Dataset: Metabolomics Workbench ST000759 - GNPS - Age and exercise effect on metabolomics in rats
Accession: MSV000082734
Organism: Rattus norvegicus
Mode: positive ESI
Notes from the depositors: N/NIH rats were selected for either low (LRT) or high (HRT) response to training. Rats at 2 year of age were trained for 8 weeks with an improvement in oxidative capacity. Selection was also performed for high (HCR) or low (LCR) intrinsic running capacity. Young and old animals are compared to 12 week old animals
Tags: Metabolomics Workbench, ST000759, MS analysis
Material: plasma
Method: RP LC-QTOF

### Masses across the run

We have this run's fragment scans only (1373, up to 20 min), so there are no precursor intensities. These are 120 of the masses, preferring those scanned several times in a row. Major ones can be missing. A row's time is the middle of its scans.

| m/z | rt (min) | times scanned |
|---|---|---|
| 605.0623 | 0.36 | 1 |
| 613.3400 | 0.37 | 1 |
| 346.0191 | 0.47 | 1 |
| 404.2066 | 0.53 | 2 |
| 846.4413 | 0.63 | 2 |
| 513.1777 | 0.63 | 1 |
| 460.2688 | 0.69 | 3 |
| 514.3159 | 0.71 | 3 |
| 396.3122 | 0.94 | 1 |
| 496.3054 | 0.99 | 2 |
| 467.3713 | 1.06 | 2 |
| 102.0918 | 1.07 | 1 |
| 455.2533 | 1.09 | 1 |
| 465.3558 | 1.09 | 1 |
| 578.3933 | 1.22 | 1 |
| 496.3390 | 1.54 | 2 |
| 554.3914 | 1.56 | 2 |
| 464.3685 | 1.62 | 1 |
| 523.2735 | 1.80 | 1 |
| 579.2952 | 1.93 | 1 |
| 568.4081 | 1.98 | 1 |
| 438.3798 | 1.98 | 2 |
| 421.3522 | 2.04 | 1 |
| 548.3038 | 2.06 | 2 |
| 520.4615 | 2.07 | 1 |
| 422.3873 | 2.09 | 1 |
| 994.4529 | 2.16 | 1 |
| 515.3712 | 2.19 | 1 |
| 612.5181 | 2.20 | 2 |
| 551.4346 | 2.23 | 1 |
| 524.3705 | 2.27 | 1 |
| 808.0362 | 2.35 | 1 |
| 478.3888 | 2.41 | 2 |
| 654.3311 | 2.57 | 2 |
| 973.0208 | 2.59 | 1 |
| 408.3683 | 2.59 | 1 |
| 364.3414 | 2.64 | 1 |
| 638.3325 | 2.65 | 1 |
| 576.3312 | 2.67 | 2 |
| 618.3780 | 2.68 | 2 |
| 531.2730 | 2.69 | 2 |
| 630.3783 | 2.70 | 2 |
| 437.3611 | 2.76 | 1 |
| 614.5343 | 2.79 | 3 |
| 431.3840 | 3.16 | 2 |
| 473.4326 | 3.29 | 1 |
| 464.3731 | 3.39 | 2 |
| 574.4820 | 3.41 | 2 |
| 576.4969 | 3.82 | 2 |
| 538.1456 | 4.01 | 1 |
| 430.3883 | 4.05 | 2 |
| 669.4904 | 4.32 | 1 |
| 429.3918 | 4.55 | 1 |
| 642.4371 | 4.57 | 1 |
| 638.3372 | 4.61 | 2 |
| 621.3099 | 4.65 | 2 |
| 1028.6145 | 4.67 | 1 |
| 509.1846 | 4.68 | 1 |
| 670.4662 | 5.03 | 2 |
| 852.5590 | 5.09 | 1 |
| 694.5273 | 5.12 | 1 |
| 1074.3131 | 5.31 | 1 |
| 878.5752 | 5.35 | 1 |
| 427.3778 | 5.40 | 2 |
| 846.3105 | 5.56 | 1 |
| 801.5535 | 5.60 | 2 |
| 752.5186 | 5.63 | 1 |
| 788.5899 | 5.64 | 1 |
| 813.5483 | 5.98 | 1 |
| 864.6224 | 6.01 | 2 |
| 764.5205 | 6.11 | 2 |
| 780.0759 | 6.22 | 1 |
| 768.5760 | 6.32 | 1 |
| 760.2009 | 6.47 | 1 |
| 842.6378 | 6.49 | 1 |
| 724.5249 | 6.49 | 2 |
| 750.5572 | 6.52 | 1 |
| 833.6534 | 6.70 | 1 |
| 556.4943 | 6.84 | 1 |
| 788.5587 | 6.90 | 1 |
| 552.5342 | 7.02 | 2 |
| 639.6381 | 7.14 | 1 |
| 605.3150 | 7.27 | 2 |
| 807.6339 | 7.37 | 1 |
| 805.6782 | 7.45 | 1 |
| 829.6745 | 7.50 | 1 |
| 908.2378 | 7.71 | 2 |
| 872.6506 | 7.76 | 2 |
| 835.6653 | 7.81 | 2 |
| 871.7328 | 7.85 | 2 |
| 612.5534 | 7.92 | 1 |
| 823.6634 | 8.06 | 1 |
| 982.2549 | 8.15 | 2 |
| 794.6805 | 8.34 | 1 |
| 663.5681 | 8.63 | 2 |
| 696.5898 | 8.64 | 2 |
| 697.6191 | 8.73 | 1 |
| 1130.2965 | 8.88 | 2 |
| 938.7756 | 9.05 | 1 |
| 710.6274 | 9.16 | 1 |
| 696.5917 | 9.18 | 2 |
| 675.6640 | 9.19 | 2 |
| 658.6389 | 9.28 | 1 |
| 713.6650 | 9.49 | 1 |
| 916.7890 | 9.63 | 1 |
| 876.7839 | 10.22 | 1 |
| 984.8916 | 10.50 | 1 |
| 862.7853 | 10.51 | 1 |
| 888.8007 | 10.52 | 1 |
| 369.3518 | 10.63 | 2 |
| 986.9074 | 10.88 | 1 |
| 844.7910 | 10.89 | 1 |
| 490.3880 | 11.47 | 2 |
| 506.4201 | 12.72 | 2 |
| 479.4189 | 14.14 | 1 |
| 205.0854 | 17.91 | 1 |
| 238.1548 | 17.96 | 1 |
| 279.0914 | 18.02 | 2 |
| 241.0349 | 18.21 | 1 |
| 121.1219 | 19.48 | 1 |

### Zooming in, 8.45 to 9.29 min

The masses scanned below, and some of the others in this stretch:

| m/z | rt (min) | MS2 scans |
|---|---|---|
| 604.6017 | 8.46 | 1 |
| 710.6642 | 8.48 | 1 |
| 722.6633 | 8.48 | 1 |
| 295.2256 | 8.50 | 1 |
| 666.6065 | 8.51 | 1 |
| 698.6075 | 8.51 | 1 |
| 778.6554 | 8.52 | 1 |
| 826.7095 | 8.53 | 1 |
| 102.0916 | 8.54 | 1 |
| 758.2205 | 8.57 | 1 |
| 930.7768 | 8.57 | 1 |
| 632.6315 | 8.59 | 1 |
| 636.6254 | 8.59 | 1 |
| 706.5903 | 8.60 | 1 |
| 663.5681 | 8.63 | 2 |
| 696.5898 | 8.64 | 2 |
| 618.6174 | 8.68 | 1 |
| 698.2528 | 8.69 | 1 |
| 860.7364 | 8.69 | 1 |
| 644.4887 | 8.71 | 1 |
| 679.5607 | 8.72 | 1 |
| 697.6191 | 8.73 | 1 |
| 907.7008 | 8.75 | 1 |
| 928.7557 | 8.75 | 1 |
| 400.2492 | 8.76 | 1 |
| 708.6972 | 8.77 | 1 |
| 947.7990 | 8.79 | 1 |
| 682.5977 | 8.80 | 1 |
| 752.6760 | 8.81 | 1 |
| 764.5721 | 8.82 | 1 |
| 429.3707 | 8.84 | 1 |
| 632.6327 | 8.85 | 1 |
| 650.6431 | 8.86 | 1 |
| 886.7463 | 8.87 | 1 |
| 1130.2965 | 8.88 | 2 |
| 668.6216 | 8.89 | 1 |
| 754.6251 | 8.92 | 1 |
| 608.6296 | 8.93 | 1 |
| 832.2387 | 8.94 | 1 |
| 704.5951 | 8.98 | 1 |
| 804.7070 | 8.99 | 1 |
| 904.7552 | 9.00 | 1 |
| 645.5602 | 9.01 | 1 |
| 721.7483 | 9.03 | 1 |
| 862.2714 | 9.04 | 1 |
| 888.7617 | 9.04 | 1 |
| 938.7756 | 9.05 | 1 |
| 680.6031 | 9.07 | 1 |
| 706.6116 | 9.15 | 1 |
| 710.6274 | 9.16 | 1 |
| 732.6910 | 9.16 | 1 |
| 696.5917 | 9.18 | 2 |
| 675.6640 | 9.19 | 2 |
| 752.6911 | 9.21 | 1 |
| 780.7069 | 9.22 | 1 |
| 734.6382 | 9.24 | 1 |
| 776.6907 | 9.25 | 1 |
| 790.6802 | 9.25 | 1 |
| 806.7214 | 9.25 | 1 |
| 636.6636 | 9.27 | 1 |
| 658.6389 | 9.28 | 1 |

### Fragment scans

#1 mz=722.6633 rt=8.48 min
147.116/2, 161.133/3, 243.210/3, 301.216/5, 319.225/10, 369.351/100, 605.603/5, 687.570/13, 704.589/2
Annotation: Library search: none. Tentative formulas, best first: C45H88NO5+ 0.80. If right, neutral C45H84O5, [M+NH4]+. Under C45H88NO5+: assigned product ions: 605.603 C44H77+, 369.351 C27H45+, 319.225 C20H31O3+, 301.216 C20H29O2+.

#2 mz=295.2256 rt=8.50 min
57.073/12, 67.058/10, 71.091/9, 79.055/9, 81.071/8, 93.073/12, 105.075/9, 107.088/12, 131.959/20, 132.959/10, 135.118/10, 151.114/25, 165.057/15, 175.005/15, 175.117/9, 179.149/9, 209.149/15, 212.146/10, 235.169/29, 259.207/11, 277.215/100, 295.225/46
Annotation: The ion is C18H31O3+. Estimated probability 1.00.
Fragment ions:
- 79.055 C6H7+
- 81.071 C6H9+
- 235.169 C15H23O2+ (C3H8O lost)
- 259.207 C18H27O+ (2 H2O lost)
- 277.215 C18H29O2+ (H2O lost)
- 295.225 C18H31O3+ precursor

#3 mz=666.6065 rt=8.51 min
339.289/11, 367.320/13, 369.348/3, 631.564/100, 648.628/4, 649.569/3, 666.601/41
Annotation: C41H80NO5+; most likely C41H76O5 as [M+NH4]+. No structure assigned. Estimated probability 0.99. Class: Glycerolipids.
Fragment ions:
- 339.289 C21H39O3+
- 367.320 C23H43O3+
- 631.564 C41H75O4+ (H2O + NH3 lost)
- 666.601 C41H80NO5+ precursor

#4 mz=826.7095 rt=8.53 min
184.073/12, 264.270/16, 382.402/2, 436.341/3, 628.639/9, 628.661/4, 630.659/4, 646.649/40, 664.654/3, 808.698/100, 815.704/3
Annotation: C49H96NO8+; most likely C49H95NO8 as [M+H]+. No structure assigned. Estimated probability 0.99.
Fragment ions:
- 264.270 C18H34N+
- 628.639 C43H82NO+ (C6H14O7 lost)
- 646.649 C43H84NO2+ (C6H12O6 lost)
- 808.698 C49H94NO7+ (H2O lost)

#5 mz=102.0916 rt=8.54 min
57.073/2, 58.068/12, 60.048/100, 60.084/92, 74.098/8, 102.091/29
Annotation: Best ion formula, uncertain: C5H12NO+.

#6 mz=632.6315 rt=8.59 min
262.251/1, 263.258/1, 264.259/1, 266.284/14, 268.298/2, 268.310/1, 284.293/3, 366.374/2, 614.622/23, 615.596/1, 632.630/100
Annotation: The ion is C42H82NO2+. Estimated probability 1.00.
Fragment ions:
- 266.284 C18H36N+
- 284.293 C18H38NO+
- 366.374 C24H48NO+
- 614.622 C42H80NO+ (H2O lost)
- 632.630 C42H82NO2+ precursor

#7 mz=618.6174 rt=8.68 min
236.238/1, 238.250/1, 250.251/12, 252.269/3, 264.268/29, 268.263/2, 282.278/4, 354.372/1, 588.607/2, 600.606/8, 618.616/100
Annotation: [M+H-H2O]+ of Cer 41:1;O2, C41H81NO3 (rule-based lipid annotation).
Fragment ions:
- 250.251 C17H32N+
- 252.269 C17H34N+
- 264.268 C18H34N+
- 268.263 C17H34NO+
- 282.278 C18H36NO+
- 588.607 C40H78NO+ (CH2O lost)
- 600.606 C41H78NO+ (H2O lost)
- 618.616 C41H80NO2+ precursor

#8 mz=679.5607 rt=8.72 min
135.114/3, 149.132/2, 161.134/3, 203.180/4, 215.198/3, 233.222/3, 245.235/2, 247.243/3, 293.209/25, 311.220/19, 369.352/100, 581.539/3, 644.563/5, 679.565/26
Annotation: The ion is C45H75O4+. Estimated probability 0.98.
Fragment ions:
- 203.180 C15H23+
- 293.209 C18H29O3+
- 311.220 C18H31O4+
- 369.352 C27H45+
- 679.565 C45H75O4+ precursor

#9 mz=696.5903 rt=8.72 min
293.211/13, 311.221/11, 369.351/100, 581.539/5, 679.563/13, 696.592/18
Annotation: C45H78NO4+; most likely C45H74O4 as [M+NH4]+. No structure assigned. Estimated probability 0.99.
Fragment ions:
- 293.211 C18H29O3+
- 311.221 C18H31O4+
- 369.351 C27H45+
- 679.563 C45H75O4+ (NH3 lost)
- 696.592 C45H78NO4+ precursor

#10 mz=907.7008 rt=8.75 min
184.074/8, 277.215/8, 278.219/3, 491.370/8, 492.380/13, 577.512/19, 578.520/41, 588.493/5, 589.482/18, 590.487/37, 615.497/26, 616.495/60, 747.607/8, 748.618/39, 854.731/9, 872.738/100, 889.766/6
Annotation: The ion is C55H96NaO8+. This ion alone may not settle the call. Estimated probability 0.97.
Fragment ions:
- 747.607 C44H84NaO7+ (C11H12O lost)

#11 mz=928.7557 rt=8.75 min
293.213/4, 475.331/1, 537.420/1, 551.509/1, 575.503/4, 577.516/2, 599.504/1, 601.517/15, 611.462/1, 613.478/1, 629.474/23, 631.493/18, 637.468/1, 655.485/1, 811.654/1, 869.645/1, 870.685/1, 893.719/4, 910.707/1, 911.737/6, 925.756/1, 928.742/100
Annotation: Level 3: C57H98O8 | [M+NH4]+ | TG 54:6;O2 or isomer.
Fragment ions:
- 293.213 C18H29O3+
- 601.517 C39H69O4+
- 629.474 C39H65O6+
- 631.493 C39H67O6+

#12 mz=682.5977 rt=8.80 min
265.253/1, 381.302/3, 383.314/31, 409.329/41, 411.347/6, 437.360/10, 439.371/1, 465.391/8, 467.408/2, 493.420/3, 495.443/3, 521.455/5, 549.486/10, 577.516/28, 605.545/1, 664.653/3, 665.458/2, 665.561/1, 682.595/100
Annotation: [M+NH4]+ of TG 38:1, C41H76O6 (rule-based lipid annotation). Only the total of carbons and double bonds is known.
Fragment ions:
- 381.302 C23H41O4+
- 383.314 C23H43O4+
- 409.329 C25H45O4+
- 411.347 C25H47O4+
- 437.360 C27H49O4+
- 465.391 C29H53O4+
- 495.443 C31H59O4+ (C10H21NO2 lost)
- 521.455 C33H61O4+ (C8H19NO2 lost)
- 549.486 C35H65O4+ (C6H15NO2 lost)
- 577.516 C37H69O4+ (C4H11NO2 lost)
- 682.595 C41H80NO6+ precursor

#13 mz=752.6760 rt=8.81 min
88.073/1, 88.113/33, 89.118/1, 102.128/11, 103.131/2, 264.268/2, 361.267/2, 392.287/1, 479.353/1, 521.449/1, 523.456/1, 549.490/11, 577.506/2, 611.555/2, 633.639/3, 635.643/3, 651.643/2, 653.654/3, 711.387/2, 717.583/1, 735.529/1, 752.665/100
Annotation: Best ion formula, uncertain: C46H90NO6+. Estimated probability 0.60.
Fragment ions:
- 264.268 C18H34N+
- 549.490 C35H65O4+

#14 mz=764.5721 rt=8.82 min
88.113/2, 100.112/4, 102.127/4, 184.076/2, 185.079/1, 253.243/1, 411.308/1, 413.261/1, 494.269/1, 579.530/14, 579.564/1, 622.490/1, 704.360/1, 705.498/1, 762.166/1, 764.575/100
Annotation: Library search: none. Formula: undetermined. Small ions: 102.127 C6H16N+, 100.112 C6H14N+, 88.113 C5H14N+.

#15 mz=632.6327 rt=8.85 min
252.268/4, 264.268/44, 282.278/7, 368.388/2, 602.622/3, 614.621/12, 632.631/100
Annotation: The ion is C42H82NO2+. Estimated probability 1.00.
Fragment ions:
- 252.268 C17H34N+
- 264.268 C18H34N+
- 282.278 C18H36NO+
- 602.622 C41H80NO+ (CH2O lost)
- 614.621 C42H80NO+ (H2O lost)

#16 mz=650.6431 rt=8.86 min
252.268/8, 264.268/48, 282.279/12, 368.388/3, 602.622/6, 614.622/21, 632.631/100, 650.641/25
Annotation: Cer 18:1;O2/24:0, C42H83NO3, [M+H]+; ceramide by its class-specific fragments.
Fragment ions:
- 252.268 C17H34N+
- 264.268 C18H34N+
- 282.279 C18H36NO+
- 602.622 C41H80NO+ (CH4O2 lost)
- 614.622 C42H80NO+ (2 H2O lost)
- 632.631 C42H82NO2+ (H2O lost)
- 650.641 C42H84NO3+ precursor

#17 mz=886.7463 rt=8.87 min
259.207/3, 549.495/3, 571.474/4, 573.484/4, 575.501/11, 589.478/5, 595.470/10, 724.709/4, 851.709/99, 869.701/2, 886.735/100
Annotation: Best ion formula, uncertain: C55H100NO7+.
Fragment ions:
- 575.501 C37H67O4+
- 851.709 C55H95O6+ (H2O + NH3 lost)

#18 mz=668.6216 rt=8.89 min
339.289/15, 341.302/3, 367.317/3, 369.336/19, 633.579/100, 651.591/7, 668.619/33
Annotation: C41H82NO5+; most likely C41H78O5 as [M+NH4]+. No structure assigned. Estimated probability 1.00.
Fragment ions:
- 339.289 C21H39O3+
- 369.336 C23H45O3+
- 633.579 C41H77O4+ (H2O + NH3 lost)
- 651.591 C41H79O5+ (NH3 lost)
- 668.619 C41H82NO5+ precursor

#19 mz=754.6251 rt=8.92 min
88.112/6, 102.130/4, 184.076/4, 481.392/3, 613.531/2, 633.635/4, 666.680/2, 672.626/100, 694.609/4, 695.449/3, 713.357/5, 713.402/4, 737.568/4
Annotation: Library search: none. Tentative formulas, best first: C48H85NO3P+ 0.09. Small ions: 88.112 C5H14N+.

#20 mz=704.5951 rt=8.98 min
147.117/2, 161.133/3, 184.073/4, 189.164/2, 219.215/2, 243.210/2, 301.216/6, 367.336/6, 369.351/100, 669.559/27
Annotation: Lipid CE 20:5;O (C47H74O3, [M+NH4]+); chains and positions are not fixed. Estimated probability 0.94.
Fragment ions:
- 301.216 C20H29O2+
- 367.336 C27H43+
- 369.351 C27H45+
- 669.559 C47H73O2+ (H2O + NH3 lost)

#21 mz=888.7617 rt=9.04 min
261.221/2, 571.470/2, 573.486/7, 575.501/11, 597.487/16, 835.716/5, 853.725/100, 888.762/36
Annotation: C55H102NO7+; most likely C55H98O7 as [M+NH4]+. No structure assigned. Estimated probability 0.99.
Fragment ions:
- 573.486 C37H65O4+
- 575.501 C37H67O4+
- 835.716 C55H95O5+ (2 H2O + NH3 lost)
- 853.725 C55H97O6+ (H2O + NH3 lost)
- 888.762 C55H102NO7+ precursor

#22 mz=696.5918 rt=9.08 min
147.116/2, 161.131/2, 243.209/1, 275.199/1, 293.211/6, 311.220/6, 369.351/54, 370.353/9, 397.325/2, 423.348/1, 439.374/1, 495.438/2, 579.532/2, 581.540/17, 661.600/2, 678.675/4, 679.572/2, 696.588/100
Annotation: The ion is C45H78NO4+. Estimated probability 0.96. Class: Steroids and steroid derivatives.
Fragment ions:
- 293.211 C18H29O3+
- 311.220 C18H31O4+
- 369.351 C27H45+
- 696.588 C45H78NO4+ precursor

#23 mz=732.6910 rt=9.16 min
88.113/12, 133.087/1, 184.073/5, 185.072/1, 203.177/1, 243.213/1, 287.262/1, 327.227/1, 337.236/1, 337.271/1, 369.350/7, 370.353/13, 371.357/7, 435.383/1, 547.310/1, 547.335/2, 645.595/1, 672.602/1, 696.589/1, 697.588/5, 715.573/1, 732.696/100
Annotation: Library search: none. Formula: undetermined. Small ions: 133.087 C6H13O3+, 88.113 C5H14N+.

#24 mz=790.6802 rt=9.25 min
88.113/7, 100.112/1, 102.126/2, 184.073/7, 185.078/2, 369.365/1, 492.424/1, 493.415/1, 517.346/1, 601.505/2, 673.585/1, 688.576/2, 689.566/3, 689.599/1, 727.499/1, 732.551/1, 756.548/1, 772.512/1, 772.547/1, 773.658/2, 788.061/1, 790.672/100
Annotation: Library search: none. Formula: undetermined. Mass differences fit NH3 to 773.658. Small ions: 100.112 C6H14N+.

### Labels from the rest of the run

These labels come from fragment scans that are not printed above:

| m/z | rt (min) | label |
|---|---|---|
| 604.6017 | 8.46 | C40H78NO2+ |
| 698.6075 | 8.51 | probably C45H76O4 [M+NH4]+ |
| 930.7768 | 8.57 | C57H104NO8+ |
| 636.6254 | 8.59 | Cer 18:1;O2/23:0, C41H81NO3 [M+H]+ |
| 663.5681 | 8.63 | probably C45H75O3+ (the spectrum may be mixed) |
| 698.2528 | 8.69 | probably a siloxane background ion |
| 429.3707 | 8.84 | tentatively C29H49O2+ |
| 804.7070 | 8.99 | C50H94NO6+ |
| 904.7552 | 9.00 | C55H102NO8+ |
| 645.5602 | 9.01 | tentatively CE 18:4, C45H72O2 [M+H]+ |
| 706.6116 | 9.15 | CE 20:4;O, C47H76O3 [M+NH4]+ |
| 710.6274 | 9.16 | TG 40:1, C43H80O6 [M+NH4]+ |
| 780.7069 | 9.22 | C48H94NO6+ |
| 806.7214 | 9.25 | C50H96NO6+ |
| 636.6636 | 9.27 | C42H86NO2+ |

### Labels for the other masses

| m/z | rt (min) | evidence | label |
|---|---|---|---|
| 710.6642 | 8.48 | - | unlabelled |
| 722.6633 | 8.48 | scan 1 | unlabelled |
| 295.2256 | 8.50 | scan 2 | C18H31O3+ |
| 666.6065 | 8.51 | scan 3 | probably C41H76O5 [M+NH4]+ |
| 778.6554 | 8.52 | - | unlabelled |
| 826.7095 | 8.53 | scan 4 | probably C49H95NO8 [M+H]+ |
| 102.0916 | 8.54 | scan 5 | tentatively C5H12NO+ |
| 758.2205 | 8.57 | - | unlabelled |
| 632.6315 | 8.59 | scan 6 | C42H82NO2+ |
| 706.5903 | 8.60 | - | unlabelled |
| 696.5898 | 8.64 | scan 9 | probably C45H74O4 [M+NH4]+ |
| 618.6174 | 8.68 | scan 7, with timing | probably [M+H-H2O]+ of the molecule that gives 636.6254 (Cer 18:1;O2/23:0) |
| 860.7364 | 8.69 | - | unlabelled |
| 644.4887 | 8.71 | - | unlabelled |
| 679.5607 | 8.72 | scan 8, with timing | probably [M+H]+ of the molecule that gives 696.5898 (C45H74O4) |
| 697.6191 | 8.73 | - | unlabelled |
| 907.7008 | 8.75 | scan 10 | probably C55H96NaO8+ |
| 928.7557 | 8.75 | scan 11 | tentatively TG 54:6;O2 or an isomer, C57H98O8 [M+NH4]+ |
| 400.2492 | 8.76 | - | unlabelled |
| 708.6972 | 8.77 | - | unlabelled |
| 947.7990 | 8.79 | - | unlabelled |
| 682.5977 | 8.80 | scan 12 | TG 38:1, C41H76O6 [M+NH4]+ |
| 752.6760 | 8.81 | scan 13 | tentatively C46H90NO6+ |
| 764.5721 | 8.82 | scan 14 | unlabelled |
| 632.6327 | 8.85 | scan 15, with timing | probably [M+H-H2O]+ of the molecule that gives 650.6431 (Cer 18:1;O2/24:0) |
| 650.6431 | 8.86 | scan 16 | Cer 18:1;O2/24:0, C42H83NO3 [M+H]+ |
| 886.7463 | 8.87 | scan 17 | tentatively C55H100NO7+ |
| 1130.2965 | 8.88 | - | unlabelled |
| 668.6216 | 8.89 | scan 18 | probably C41H78O5 [M+NH4]+ |
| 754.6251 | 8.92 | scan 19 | unlabelled |
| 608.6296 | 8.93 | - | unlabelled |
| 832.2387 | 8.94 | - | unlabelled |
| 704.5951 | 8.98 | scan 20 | CE 20:5;O, C47H74O3 [M+NH4]+ |
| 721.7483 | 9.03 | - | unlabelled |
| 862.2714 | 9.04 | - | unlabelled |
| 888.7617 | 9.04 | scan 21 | probably C55H98O7 [M+NH4]+ |
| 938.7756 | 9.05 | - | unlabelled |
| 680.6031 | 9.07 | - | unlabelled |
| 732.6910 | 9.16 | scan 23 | unlabelled |
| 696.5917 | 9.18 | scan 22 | C45H78NO4+ |
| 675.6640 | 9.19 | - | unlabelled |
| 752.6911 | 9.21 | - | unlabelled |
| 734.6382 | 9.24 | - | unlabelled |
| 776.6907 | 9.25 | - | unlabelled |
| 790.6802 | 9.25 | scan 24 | unlabelled |
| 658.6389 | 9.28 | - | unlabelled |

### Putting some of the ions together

- At 8.59 min, 2 masses probably come from one molecule, Cer 18:1;O2/23:0 (C41H81NO3): 636.6254 [M+H]+ and 618.6174 [M+H-H2O]+.
- At 8.64 min, 2 masses probably come from one molecule, C45H74O4: 696.5898 [M+NH4]+ and 679.5607 [M+H]+.
- At 8.86 min, 2 masses probably come from one molecule, Cer 18:1;O2/24:0 (C42H83NO3): 650.6431 [M+H]+ and 632.6327 [M+H-H2O]+.